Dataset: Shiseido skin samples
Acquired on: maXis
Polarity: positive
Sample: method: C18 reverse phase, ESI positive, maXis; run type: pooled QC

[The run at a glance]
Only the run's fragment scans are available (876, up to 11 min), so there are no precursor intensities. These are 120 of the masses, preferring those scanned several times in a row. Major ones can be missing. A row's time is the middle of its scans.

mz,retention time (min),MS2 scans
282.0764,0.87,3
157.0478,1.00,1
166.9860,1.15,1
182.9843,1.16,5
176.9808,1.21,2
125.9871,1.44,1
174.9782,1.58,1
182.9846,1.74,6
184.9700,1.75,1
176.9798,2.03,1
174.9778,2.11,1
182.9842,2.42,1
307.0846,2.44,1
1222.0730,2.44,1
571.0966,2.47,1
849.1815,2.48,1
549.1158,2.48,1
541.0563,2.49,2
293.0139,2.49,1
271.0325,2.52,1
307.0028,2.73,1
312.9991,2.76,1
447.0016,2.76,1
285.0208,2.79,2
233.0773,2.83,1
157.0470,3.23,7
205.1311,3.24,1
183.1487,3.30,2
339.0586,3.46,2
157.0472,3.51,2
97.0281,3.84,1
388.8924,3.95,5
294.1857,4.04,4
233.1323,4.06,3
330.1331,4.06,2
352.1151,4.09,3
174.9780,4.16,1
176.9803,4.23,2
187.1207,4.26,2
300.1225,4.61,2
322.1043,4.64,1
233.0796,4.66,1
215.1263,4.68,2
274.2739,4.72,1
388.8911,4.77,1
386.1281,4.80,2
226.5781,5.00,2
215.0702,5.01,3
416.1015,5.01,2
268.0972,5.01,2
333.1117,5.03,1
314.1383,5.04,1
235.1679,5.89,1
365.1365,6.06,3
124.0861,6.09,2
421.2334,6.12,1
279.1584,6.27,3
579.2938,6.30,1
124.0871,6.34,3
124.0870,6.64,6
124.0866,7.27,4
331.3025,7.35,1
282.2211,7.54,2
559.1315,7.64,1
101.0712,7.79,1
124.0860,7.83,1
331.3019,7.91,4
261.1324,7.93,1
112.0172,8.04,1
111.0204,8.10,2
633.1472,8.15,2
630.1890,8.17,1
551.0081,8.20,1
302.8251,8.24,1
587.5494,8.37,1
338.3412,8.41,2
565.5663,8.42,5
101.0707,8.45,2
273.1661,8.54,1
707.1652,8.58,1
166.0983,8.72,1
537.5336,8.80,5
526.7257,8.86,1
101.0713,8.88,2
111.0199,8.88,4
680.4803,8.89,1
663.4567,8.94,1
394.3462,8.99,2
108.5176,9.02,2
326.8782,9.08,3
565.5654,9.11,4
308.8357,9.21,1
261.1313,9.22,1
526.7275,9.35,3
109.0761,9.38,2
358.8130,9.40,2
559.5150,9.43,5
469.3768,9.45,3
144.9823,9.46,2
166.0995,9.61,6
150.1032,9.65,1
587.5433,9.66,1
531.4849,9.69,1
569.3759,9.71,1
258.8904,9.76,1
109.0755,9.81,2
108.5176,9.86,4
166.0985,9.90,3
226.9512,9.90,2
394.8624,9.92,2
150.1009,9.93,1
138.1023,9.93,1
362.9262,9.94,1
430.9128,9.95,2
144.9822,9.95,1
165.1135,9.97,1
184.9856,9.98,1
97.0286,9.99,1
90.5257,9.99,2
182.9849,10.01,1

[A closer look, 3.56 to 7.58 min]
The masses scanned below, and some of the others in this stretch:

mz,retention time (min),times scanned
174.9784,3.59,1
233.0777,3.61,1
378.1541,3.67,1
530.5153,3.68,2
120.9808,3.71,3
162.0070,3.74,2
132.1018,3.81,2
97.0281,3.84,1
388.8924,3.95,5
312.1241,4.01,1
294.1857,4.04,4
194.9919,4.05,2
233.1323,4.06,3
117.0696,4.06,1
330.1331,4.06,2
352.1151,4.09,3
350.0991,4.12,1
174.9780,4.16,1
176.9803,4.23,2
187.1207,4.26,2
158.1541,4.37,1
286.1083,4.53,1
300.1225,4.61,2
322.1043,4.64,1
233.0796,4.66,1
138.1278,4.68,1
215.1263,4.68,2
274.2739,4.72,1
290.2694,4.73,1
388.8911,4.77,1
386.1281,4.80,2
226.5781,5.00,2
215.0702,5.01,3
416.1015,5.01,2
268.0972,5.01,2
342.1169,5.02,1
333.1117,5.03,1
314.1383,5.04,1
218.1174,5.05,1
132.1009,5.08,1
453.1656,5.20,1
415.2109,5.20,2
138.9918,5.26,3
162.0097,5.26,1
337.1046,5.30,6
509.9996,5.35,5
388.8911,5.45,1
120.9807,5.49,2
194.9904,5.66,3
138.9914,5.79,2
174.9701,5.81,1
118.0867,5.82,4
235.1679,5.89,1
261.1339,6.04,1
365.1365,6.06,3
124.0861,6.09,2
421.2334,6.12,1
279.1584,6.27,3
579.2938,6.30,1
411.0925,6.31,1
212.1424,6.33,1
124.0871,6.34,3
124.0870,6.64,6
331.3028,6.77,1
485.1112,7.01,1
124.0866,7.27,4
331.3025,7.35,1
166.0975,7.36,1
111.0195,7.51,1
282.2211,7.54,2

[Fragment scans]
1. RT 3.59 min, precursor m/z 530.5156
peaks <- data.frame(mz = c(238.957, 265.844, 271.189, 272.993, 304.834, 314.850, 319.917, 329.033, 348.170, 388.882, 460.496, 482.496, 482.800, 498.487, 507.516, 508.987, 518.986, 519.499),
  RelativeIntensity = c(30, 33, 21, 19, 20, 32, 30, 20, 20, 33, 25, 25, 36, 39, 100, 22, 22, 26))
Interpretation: Best ion formula, uncertain: C32H68NO4+. Much of the strong signal is not assigned to this ion.

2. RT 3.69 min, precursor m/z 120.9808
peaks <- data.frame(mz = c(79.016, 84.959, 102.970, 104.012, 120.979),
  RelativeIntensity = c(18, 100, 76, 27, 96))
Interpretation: Reads as inorganic or metal-containing ion. This scan alone may not settle the call.

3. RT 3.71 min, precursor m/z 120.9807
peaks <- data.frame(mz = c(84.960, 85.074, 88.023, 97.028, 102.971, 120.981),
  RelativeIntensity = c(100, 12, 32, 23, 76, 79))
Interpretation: Reads as inorganic or metal-containing ion. This scan alone may not settle the call.

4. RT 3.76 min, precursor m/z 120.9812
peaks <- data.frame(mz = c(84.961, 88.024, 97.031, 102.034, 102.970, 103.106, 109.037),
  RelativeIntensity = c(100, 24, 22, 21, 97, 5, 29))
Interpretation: Reads as inorganic or metal-containing ion. This scan alone may not settle the call.

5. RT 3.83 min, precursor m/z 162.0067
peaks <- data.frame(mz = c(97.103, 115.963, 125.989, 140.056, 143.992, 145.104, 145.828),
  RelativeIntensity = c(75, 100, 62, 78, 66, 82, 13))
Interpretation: Reads as inorganic or metal-containing ion. This scan alone may not settle the call.

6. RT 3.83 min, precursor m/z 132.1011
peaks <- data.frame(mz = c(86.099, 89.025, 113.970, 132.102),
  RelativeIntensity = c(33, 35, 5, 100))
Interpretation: Best ion formula, uncertain: C6H14NO2+.

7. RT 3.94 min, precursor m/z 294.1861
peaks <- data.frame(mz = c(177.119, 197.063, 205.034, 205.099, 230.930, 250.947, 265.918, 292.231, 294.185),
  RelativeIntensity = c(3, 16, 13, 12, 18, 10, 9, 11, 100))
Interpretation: Best ion formula, uncertain: C20H24NO+. This scan alone may not settle the call.

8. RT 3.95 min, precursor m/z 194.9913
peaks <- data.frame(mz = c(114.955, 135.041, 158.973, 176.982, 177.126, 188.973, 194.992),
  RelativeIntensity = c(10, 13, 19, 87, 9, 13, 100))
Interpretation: Reads as inorganic or metal-containing ion.

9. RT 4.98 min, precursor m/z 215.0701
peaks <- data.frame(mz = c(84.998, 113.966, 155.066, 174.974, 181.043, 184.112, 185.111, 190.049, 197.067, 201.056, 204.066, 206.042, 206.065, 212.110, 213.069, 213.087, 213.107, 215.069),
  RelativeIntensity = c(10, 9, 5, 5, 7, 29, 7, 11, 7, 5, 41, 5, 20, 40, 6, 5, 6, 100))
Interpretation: Probably not a sample metabolite as such: calcium adduct ion, CaC8H14N3Na+.

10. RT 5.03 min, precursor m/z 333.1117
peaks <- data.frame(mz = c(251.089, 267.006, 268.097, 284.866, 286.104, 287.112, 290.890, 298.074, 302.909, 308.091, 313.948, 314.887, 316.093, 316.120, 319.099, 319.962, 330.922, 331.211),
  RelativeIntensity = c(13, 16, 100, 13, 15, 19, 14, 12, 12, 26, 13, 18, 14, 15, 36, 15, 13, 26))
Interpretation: Mass differences fit H2O + NH3 to 298.074.

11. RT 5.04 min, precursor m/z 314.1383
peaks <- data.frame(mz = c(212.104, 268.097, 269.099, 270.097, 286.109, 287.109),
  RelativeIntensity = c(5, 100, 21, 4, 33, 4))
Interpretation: Likely Coumarin 314, CCOC(=O)c1cc2cc3c4c(c2oc1=O)CCCN4CCC3 (C18H19NO4, [M+H]+).
Candidates for C18H19NO4 [M+H]+, with the chance of each:
- Coumarin 314, CCOC(=O)c1cc2cc3c4c(c2oc1=O)CCCN4CCC3 (0.72)
- not listed (0.28)
Peak formulas, by exact mass:
- 268.097 C16H14NO3+
- 286.109 C16H16NO4+

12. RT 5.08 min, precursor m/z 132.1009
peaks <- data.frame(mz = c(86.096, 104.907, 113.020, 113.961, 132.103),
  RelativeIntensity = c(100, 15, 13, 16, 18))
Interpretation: Likely formula C6H13NO2 ([M+H]+, ion C6H14NO2+).
Candidates for C6H13NO2 [M+H]+, with the chance of each:
- Isoleucine, CCC(C)C(N)C(=O)O (0.27)
- Leucine, CC(C)CC(N)C(=O)O (0.04)
- not listed (0.69)
Peak formulas, by exact mass:
- 86.096 C5H12N+
- 132.103 C6H14NO2+ precursor

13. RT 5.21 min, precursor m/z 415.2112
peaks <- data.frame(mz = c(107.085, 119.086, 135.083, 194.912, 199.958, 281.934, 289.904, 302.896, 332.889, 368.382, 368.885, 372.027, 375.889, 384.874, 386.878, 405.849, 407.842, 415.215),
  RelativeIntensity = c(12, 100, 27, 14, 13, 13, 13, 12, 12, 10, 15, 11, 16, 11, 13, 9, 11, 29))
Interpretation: Best ion formula, uncertain: C24H31O6+. Much of the strong signal is not assigned to this ion.

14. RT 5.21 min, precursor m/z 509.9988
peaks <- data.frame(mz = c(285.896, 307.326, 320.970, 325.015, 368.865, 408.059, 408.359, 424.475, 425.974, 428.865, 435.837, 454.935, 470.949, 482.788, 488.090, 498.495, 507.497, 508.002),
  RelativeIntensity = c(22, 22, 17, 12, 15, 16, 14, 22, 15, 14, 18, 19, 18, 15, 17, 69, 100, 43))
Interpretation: No annotation.

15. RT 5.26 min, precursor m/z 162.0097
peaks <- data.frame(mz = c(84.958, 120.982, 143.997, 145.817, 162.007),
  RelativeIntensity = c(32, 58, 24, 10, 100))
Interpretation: Reads as inorganic or metal-containing ion. This scan alone may not settle the call.

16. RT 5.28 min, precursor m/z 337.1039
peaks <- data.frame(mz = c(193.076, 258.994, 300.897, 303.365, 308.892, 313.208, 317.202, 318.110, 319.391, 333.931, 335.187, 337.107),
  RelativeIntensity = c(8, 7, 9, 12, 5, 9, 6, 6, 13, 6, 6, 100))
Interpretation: Best ion formula, uncertain: C18H18NaO5+. Another ion of the same compound would help confirm this.

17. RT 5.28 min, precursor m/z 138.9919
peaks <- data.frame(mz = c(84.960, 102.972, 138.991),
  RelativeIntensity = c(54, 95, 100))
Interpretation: Probably not a sample metabolite as such: calcium adduct ion, CaCH7O5+. This scan alone may not settle the call.

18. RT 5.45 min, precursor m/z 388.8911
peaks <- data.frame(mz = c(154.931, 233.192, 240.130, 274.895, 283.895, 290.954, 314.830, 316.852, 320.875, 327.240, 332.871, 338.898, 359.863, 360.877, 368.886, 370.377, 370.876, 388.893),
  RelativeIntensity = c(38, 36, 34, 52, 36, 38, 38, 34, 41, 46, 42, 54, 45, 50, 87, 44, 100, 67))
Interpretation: Mass differences fit HF to 368.886.

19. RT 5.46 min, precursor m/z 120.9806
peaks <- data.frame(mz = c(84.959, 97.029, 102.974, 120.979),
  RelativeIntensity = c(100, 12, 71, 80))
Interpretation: Reads as inorganic or metal-containing ion. This scan alone may not settle the call.

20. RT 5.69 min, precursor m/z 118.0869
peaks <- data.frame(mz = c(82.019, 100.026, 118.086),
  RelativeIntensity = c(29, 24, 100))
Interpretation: Best ion formula, uncertain: C5H12NO2+.

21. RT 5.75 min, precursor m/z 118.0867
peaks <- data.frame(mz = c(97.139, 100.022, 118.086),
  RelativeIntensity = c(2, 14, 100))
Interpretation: Best ion formula, uncertain: C5H12NO2+. This scan alone may not settle the call.

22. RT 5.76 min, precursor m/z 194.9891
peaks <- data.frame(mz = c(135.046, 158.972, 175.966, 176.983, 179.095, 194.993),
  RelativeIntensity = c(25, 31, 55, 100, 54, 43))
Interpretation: Best ion formula, uncertain: C6H4NaO6+. This scan alone may not settle the call.

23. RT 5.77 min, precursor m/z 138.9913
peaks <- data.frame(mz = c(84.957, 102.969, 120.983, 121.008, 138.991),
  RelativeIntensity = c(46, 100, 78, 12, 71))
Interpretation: Probably not a sample metabolite as such: calcium adduct ion, CaCH7O5+.

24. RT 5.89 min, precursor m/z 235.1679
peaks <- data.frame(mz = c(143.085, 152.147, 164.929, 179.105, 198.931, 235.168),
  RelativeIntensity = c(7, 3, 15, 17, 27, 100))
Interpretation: Ion formula C15H23O2+; adduct and structure open. This scan alone may not settle the call.

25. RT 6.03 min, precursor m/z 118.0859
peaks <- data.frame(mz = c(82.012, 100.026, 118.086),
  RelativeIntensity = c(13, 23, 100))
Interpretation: Best ion formula, uncertain: C5H12NO2+. This scan alone may not settle the call.

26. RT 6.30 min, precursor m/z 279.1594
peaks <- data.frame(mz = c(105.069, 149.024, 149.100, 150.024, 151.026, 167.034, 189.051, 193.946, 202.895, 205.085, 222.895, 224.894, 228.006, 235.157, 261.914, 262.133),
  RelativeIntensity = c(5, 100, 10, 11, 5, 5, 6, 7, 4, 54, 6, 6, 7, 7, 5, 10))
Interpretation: [M+H]+ of C16H22O4; a weak lead is Dibutyl phthalate, CCCCOC(=O)c1ccccc1C(=O)OCCCC or something close to it. Likely class: Benzene and substituted derivatives. This scan alone may not settle the call.
Candidates for C16H22O4 [M+H]+, with the chance of each:
- Dibutyl phthalate, CCCCOC(=O)c1ccccc1C(=O)OCCCC (0.31)
- Diisobutyl phthalate, CC(C)COC(=O)c1ccccc1C(=O)OCC(C)C (0.03)
- not listed (0.66)
Peak formulas, by exact mass:
- 105.069 C8H9+
- 149.024 C8H5O3+
- 167.034 C8H7O4+
- 205.085 C12H13O3+

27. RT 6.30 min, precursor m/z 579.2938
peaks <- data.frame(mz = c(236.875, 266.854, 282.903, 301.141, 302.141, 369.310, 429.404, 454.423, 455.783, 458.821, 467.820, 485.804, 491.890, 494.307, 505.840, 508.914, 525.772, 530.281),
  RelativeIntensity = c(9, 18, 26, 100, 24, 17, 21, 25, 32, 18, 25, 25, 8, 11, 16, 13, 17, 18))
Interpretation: Comes out with scan 26, and together they fit one molecule, C16H22O4, as [M+H]+ there and [2M+Na]+ here. That would make the ion C32H44NaO8+.

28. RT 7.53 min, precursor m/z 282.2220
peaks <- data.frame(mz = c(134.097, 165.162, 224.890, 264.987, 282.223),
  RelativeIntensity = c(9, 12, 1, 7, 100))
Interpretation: Tentatively DBDPA, CC(C)(C)c1ccc(Nc2ccc(C(C)(C)C)cc2)cc1 (C20H27N, [M+H]+).
Candidates for C20H27N [M+H]+, with the chance of each:
- DBDPA, CC(C)(C)c1ccc(Nc2ccc(C(C)(C)C)cc2)cc1 (0.58)
- not listed (0.42)
Peak formulas, by exact mass:
- 134.097 C9H12N+
- 165.162 C12H21+
- 282.223 C20H28N+ precursor

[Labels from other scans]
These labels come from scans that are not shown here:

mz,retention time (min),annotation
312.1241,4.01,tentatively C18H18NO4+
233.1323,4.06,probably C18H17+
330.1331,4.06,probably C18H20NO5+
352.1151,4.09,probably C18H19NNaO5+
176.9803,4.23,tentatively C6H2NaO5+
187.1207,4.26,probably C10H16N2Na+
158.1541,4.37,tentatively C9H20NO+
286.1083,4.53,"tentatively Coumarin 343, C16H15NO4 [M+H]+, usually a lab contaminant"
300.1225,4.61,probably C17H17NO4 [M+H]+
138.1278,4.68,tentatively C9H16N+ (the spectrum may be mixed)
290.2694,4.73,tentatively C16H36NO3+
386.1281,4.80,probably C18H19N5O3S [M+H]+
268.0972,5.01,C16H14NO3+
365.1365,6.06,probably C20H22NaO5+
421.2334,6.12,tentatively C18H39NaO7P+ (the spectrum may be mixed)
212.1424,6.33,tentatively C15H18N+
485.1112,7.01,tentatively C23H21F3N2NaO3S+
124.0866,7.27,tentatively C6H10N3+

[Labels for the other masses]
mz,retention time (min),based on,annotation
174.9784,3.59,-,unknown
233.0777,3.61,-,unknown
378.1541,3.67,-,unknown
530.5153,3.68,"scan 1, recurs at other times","tentatively C32H68NO4+ (the spectrum may be mixed) (perhaps background, or a peak's tail)"
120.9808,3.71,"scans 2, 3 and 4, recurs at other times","probably an inorganic or metal-containing ion (perhaps background, or a peak's tail)"
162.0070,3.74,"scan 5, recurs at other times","probably an inorganic or metal-containing ion (perhaps background, or a peak's tail)"
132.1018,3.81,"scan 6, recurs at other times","tentatively C6H14NO2+ (perhaps background, or a peak's tail)"
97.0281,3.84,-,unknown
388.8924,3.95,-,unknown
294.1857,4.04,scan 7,tentatively C20H24NO+
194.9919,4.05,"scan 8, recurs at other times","probably an inorganic or metal-containing ion (perhaps background, or a peak's tail)"
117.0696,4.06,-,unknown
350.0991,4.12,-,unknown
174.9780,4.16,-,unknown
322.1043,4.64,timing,probably [M+Na]+ of the molecule that gives 300.1225 (C17H17NO4)
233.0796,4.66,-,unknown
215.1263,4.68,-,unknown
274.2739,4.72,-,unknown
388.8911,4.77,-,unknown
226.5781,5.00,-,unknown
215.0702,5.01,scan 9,probably a calcium adduct ion
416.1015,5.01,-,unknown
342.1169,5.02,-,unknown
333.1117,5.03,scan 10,unknown
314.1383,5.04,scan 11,"likely Coumarin 314, C18H19NO4 [M+H]+, usually a lab contaminant"
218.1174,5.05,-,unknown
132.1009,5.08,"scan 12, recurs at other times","probably C6H13NO2 [M+H]+ (perhaps background, or a peak's tail)"
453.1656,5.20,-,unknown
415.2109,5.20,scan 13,tentatively C24H31O6+ (the spectrum may be mixed)
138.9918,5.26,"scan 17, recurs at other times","probably a calcium adduct ion (perhaps background, or a peak's tail)"
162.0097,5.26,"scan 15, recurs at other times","probably an inorganic or metal-containing ion (perhaps background, or a peak's tail)"
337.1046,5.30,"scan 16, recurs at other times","tentatively C18H18NaO5+ (perhaps background, or a peak's tail)"
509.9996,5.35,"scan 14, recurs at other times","unknown (perhaps background, or a peak's tail)"
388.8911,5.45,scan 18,unknown
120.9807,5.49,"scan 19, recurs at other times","probably an inorganic or metal-containing ion (perhaps background, or a peak's tail)"
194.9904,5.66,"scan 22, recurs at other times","tentatively C6H4NaO6+ (perhaps background, or a peak's tail)"
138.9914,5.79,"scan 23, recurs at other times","probably a calcium adduct ion (perhaps background, or a peak's tail)"
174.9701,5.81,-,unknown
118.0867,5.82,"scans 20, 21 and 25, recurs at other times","tentatively C5H12NO2+ (perhaps background, or a peak's tail)"
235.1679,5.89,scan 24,probably C15H23O2+
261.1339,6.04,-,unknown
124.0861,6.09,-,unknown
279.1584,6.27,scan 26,"tentatively Dibutyl phthalate or an isomer, C16H22O4 [M+H]+, usually a lab contaminant"
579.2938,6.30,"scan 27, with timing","probably [2M+Na]+ of the molecule that gives 279.1584 (tentatively Dibutyl phthalate or an isomer), usually a lab contaminant"
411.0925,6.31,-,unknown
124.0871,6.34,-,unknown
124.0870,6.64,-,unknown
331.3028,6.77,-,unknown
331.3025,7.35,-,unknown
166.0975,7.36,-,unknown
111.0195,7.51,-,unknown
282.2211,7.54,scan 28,"tentatively DBDPA, C20H27N [M+H]+, usually a lab contaminant"

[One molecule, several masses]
- At 4.61 min, 2 masses probably come from one molecule, C17H17NO4: 300.1225 [M+H]+ and 322.1043 [M+Na]+.
- At 6.27 min, 2 masses probably come from one molecule, tentatively Dibutyl phthalate or an isomer (C16H22O4), usually a lab contaminant: 279.1584 [M+H]+ and 579.2938 [2M+Na]+.